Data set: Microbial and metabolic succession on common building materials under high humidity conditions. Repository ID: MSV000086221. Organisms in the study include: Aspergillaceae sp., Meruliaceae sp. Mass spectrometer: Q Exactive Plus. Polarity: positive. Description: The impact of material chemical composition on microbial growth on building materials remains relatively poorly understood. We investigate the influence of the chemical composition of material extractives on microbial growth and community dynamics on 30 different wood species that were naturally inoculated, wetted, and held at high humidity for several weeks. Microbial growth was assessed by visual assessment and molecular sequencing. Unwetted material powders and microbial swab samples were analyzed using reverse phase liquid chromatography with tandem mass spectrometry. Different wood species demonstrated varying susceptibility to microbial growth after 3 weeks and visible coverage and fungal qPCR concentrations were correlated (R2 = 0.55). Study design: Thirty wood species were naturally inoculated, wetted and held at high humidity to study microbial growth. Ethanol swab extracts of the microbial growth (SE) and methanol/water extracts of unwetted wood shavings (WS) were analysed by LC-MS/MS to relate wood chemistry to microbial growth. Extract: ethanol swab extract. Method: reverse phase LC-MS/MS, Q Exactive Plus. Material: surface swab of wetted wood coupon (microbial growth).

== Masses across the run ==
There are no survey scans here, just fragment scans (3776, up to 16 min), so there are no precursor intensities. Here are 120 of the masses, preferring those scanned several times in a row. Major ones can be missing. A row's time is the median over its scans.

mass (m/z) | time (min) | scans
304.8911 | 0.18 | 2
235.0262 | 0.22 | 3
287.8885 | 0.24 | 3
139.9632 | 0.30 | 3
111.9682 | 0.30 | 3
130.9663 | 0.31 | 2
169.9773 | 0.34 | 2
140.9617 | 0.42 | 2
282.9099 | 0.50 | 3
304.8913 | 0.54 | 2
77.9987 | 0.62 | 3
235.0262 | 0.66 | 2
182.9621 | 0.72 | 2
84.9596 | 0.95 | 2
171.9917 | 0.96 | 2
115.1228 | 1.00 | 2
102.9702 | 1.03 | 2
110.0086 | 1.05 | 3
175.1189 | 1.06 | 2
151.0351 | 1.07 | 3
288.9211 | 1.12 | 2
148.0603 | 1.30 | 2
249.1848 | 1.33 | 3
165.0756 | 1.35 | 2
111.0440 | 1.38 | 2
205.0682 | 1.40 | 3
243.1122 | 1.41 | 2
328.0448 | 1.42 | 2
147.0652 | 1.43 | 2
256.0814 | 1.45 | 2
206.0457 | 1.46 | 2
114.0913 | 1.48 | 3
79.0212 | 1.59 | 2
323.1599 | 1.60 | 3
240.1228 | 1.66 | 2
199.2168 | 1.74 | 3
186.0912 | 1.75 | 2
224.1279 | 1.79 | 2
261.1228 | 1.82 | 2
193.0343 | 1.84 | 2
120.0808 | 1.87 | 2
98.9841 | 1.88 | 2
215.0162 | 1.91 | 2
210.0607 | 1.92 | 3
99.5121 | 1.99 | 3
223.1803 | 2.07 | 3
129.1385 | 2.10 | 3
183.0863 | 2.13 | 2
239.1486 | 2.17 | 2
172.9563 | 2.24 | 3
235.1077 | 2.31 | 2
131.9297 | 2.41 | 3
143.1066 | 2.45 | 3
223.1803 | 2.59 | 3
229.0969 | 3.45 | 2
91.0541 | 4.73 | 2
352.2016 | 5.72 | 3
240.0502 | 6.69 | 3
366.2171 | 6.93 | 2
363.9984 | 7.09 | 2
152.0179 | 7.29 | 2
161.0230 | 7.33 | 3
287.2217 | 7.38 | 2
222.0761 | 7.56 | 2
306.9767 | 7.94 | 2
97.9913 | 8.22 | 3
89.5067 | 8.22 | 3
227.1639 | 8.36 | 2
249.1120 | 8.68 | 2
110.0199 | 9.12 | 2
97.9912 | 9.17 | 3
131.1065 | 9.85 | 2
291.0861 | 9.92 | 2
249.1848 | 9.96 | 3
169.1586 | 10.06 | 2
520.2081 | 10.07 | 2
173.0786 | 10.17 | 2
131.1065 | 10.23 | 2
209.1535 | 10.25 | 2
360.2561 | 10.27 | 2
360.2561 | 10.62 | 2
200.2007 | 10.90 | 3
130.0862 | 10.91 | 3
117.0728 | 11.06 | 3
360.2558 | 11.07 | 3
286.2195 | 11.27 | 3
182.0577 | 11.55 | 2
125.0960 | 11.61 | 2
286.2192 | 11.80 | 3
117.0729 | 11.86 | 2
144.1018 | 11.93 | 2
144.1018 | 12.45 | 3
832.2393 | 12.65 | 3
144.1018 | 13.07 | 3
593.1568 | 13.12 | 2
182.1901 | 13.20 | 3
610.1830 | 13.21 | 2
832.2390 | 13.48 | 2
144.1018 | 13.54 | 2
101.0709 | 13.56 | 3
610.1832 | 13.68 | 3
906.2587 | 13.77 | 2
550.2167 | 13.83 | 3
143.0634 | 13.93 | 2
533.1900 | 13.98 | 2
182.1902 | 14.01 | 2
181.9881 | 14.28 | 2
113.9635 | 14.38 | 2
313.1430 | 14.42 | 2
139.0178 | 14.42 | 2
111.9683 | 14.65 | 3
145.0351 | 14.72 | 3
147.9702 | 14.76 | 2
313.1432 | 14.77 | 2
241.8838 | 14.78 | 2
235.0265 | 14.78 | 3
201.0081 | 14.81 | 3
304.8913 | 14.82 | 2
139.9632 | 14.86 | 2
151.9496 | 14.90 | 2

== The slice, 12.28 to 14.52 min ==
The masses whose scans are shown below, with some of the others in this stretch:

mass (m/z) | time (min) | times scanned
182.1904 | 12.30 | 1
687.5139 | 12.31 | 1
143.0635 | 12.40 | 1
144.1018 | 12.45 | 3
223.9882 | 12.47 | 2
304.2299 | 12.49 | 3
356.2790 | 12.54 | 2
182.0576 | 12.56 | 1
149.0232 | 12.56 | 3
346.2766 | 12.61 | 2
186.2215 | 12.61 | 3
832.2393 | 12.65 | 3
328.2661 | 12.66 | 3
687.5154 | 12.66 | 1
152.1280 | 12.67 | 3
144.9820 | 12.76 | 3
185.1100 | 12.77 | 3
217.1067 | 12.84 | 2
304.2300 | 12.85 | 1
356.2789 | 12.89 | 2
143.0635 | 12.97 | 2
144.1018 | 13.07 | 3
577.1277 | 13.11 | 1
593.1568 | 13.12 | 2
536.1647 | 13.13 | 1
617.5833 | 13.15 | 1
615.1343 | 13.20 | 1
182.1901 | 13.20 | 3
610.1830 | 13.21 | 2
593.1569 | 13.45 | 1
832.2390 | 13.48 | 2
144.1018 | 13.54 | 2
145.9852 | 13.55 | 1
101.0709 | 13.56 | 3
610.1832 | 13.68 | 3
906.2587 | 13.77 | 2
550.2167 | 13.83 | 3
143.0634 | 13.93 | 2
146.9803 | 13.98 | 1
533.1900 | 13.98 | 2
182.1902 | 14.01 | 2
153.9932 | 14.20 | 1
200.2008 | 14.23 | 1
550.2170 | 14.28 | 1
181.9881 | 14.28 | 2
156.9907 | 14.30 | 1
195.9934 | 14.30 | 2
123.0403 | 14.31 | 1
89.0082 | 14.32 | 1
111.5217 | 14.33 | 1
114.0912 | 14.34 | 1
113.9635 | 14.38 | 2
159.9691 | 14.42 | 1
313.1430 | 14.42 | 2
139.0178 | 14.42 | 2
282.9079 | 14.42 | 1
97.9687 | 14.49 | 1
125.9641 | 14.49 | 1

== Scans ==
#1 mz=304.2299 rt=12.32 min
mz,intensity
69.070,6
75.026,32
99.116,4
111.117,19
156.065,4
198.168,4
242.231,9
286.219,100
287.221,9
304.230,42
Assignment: Mass differences fit H2O to 286.219. Candidate ion formulas, none certain: C16H34NO2S+ 0.75. Top candidate: [M+H]+ of C16H33NO2S. Assuming C16H34NO2S+: fragment formulas: 286.219 C16H32NOS+, 111.117 C8H15+, 75.026 C3H7S+, 69.070 C5H9+. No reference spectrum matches.

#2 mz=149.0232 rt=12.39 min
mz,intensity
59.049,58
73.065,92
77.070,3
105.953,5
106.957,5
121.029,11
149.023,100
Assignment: Tentative composition C8H5O3+. This scan alone may not settle the call. Some main peaks are unassigned, so the spectrum may be mixed.

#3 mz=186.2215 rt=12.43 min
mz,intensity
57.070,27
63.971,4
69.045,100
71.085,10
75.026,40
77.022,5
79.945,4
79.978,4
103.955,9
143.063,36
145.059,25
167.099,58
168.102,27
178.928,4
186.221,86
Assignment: Tentative composition C12H28N+. This scan alone may not settle the call. Some main peaks are unassigned, so the spectrum may be mixed.

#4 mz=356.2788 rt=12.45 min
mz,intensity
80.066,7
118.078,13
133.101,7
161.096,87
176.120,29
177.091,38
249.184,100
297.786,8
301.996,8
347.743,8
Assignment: Tentative composition C20H38NO4+. (p = 0.78).
Peak assignments:
177.091: C11H13O2+
176.120: C12H16O+•
161.096: C11H13O+
133.101: C10H13+
118.078: C9H10+•

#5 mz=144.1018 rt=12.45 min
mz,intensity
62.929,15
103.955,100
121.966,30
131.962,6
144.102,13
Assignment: Tentative composition C7H14NO2+. Some main peaks are unassigned, so the spectrum may be mixed.

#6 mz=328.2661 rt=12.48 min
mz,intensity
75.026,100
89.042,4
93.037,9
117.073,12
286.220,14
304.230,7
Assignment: Mass differences fit C3H6 to 286.220. Candidate ion formulas, none certain: C19H38NOS+ 0.41. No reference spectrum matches.

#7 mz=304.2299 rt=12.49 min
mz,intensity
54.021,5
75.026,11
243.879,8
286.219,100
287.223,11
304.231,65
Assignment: Tentative composition C16H34NO2S+. This scan alone may not settle the call. (p = 0.80).
Possible structures for C16H33NO2S [M+H]+ (probability):
4-[[methyl(9-sulfanylnonyl)amino]methyl]oxan-4-ol, CN(CCCCCCCCCS)CC1(O)CCOCC1: 0.18
none of these: 0.82
Peak assignments:
304.231: C16H34NO2S+ precursor
286.219: C16H32NOS+ loss of H2O
75.026: C3H7S+

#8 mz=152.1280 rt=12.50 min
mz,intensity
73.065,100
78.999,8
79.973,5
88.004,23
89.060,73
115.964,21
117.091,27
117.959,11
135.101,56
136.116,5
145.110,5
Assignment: [M+NH4]+ of C6H14O3; best candidate, uncertain: 2-(2-Ethoxyethoxy)ethanol, CCOCCOCCO. (p = 0.65). Class: Organooxygen compounds.
Possible structures for C6H14O3 [M+NH4]+ (probability):
2-(2-Ethoxyethoxy)ethanol, CCOCCOCCO: 0.65
none of these: 0.35
Peak assignments:
135.101: C6H15O3+ loss of NH3
117.091: C6H13O2+ loss of H2O + NH3
89.060: C4H9O2+
73.065: C4H9O+

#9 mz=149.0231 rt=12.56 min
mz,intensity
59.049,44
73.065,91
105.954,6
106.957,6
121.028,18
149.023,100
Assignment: Composition C8H5O3+; not identified further. This scan alone may not settle the call. Some main peaks are unassigned, so the spectrum may be mixed.

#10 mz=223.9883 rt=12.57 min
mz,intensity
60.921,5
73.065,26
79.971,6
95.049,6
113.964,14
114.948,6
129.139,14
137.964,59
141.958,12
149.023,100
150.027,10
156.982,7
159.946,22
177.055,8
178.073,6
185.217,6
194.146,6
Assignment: Reads as inorganic or metal-containing ion. (p = 0.80)

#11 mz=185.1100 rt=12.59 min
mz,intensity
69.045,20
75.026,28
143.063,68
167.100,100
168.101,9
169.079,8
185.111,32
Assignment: Mass differences fit H2O to 167.100, C3H6 to 143.063. Small ions: 69.045 C3H5N2+. No confident formula. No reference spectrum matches.

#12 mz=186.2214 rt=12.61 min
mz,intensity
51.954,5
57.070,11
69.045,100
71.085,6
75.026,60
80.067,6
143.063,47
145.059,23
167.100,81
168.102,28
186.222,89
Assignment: Tentative composition C12H28N+. This scan alone may not settle the call. Some main peaks are unassigned, so the spectrum may be mixed.

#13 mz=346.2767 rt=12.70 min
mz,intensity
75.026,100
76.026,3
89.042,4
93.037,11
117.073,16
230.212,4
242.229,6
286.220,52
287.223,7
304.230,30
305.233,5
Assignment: Mass differences fit C3H6 to 304.230. Candidate ion formulas, none certain: C19H40NO2S+ 0.64. Top candidate: [M+H]+ of C19H39NO2S. Assuming C19H40NO2S+: fragment formulas: 304.230 C16H34NO2S+, 286.220 C16H32NOS+, 117.073 C6H13S+, 93.037 C3H9OS+, 89.042 C4H9S+, 75.026 C3H7S+. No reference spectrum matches.

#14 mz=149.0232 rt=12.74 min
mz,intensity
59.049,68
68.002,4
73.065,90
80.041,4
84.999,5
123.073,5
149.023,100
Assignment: Tentative composition C8H5O3+. Some main peaks are unassigned, so the spectrum may be mixed.

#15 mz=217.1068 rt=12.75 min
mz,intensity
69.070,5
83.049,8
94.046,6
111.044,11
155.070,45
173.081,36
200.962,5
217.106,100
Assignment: [M+H]+ of C10H16O5; a weak lead is Lactone G (AA-DEG), O=C1CCCCC(=O)OCCOCCO1 or something close to it. (p = 0.66).
Possible structures (probability):
Lactone G (AA-DEG), O=C1CCCCC(=O)OCCOCCO1 as [M+H]+: 0.47
bis(2-hydroxyethyl) hexanedioate, O=C(CCCCC(=O)OCCO)OCCO as [M+H-H2O]+: 0.07
6-[2-(2-hydroxyethoxy)ethoxy]-6-oxohexanoic acid, O=C(O)CCCCC(=O)OCCOCCO as [M+H-H2O]+: 0.06
none of these: 0.40
Peak assignments:
217.106: C10H17O5+ precursor
173.081: C8H13O4+ loss of C2H4O
155.070: C8H11O3+ loss of C2H6O2
111.044: C6H7O2+
83.049: C5H7O+
69.070: C5H9+

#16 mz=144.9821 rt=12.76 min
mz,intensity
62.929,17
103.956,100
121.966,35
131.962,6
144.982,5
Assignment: Reads as inorganic or metal-containing ion. (p = 0.80)

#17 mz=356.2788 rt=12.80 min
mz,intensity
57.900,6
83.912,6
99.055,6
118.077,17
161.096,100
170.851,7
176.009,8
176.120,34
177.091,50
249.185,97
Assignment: [M+NH4]+ of C20H34O4; best candidate, uncertain: 1,4-bis(2-tert-butylperoxypropan-2-yl)benzene, CC(C)(C)OOC(C)(C)c1ccc(C(C)(C)OOC(C)(C)C)cc1. (p = 0.56).
Possible structures for C20H34O4 [M+NH4]+ (probability):
1,4-bis(2-tert-butylperoxypropan-2-yl)benzene, CC(C)(C)OOC(C)(C)c1ccc(C(C)(C)OOC(C)(C)C)cc1: 0.56
none of these: 0.44
Peak assignments:
177.091: C11H13O2+
176.120: C12H16O+•
161.096: C11H13O+
118.077: C9H10+•

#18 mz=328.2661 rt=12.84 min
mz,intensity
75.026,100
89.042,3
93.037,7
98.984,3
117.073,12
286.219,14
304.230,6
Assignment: Mass differences fit C3H6 to 286.219. Candidate ion formulas, none certain: C19H38NOS+ 0.18. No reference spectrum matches.

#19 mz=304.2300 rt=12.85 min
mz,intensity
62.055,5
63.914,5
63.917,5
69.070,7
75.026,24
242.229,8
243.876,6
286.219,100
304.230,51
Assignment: Mass differences fit H2O to 286.219. Small ions: 69.070 C5H9+. Candidate ion formulas, none certain: C16H34NO2S+ 0.38. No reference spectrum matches.

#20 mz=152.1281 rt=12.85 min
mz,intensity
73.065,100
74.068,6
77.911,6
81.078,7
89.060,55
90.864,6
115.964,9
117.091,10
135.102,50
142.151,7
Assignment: [M+NH4]+ of C6H14O3, probably 2-(2-Ethoxyethoxy)ethanol, CCOCCOCCO. (p = 0.80). Class: Organooxygen compounds.
Possible structures for C6H14O3 [M+NH4]+ (probability):
2-(2-Ethoxyethoxy)ethanol, CCOCCOCCO: 0.80
none of these: 0.20
Peak assignments:
135.102: C6H15O3+ loss of NH3
117.091: C6H13O2+ loss of H2O + NH3
89.060: C4H9O2+
73.065: C4H9O+ (*CCOCC)

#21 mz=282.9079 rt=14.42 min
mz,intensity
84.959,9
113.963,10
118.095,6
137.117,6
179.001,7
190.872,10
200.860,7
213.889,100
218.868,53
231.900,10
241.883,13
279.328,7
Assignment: Reads as inorganic or metal-containing ion. (p = 0.80)

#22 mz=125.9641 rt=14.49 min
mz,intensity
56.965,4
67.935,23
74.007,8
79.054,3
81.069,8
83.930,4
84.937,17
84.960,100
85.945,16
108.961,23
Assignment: Reads as inorganic or metal-containing ion. (p = 0.80)

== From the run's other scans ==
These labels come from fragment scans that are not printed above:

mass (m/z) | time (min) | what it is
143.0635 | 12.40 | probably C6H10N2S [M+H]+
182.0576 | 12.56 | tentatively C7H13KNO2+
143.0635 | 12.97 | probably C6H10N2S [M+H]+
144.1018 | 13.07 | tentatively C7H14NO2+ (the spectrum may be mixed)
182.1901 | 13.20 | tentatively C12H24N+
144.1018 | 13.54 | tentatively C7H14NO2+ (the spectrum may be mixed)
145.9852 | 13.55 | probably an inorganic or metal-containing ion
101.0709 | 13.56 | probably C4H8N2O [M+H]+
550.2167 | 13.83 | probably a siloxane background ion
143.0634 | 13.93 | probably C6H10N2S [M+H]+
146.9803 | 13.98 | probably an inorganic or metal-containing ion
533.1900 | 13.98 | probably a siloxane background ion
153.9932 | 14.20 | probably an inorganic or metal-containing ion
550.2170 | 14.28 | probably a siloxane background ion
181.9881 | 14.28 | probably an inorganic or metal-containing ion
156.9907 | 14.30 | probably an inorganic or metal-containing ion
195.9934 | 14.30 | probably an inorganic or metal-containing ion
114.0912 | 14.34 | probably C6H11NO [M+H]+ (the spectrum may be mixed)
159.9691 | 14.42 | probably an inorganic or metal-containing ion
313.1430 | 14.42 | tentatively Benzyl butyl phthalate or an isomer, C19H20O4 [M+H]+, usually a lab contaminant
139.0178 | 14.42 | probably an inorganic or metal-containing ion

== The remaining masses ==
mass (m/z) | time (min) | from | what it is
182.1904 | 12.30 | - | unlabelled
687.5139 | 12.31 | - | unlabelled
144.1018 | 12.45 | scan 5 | tentatively C7H14NO2+ (the spectrum may be mixed)
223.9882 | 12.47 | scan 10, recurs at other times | probably an inorganic or metal-containing ion (perhaps background, or a peak's tail)
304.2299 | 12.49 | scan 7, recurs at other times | tentatively C16H34NO2S+ (perhaps background, or a peak's tail)
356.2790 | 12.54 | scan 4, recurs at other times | tentatively C20H38NO4+ (perhaps background, or a peak's tail)
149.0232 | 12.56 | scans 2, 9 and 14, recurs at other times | tentatively C8H5O3+ (the spectrum may be mixed) (perhaps background, or a peak's tail)
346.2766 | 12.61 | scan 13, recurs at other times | unlabelled (perhaps background, or a peak's tail)
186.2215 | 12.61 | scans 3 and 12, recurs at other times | tentatively C12H28N+ (the spectrum may be mixed) (perhaps background, or a peak's tail)
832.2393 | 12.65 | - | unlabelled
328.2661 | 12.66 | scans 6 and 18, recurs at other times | unlabelled (perhaps background, or a peak's tail)
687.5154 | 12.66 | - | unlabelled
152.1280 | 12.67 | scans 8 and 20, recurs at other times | likely 2-(2-Ethoxyethoxy)ethanol, C6H14O3 [M+NH4]+, usually a lab contaminant (perhaps background, or a peak's tail)
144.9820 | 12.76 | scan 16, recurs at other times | probably an inorganic or metal-containing ion (perhaps background, or a peak's tail)
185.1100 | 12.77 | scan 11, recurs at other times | unlabelled (perhaps background, or a peak's tail)
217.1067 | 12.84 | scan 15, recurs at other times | tentatively Lactone G (AA-DEG) or an isomer, C10H16O5 [M+H]+, usually a lab contaminant (perhaps background, or a peak's tail)
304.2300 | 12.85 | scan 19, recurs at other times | unlabelled (perhaps background, or a peak's tail)
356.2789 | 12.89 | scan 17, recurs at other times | tentatively 1,4-bis(2-tert-butylperoxypropan-2-yl)benzene, C20H34O4 [M+NH4]+, usually a lab contaminant (perhaps background, or a peak's tail)
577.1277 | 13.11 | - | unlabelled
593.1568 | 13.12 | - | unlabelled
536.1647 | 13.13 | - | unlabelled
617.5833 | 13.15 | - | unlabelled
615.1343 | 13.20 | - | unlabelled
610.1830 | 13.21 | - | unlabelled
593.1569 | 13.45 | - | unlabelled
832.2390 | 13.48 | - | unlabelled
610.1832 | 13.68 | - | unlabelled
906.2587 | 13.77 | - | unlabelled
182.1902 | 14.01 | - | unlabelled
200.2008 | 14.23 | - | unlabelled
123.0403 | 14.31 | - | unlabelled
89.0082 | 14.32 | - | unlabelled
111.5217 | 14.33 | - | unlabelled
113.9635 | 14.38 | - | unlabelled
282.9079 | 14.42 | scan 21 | probably an inorganic or metal-containing ion
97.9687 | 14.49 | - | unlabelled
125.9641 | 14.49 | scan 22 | probably an inorganic or metal-containing ion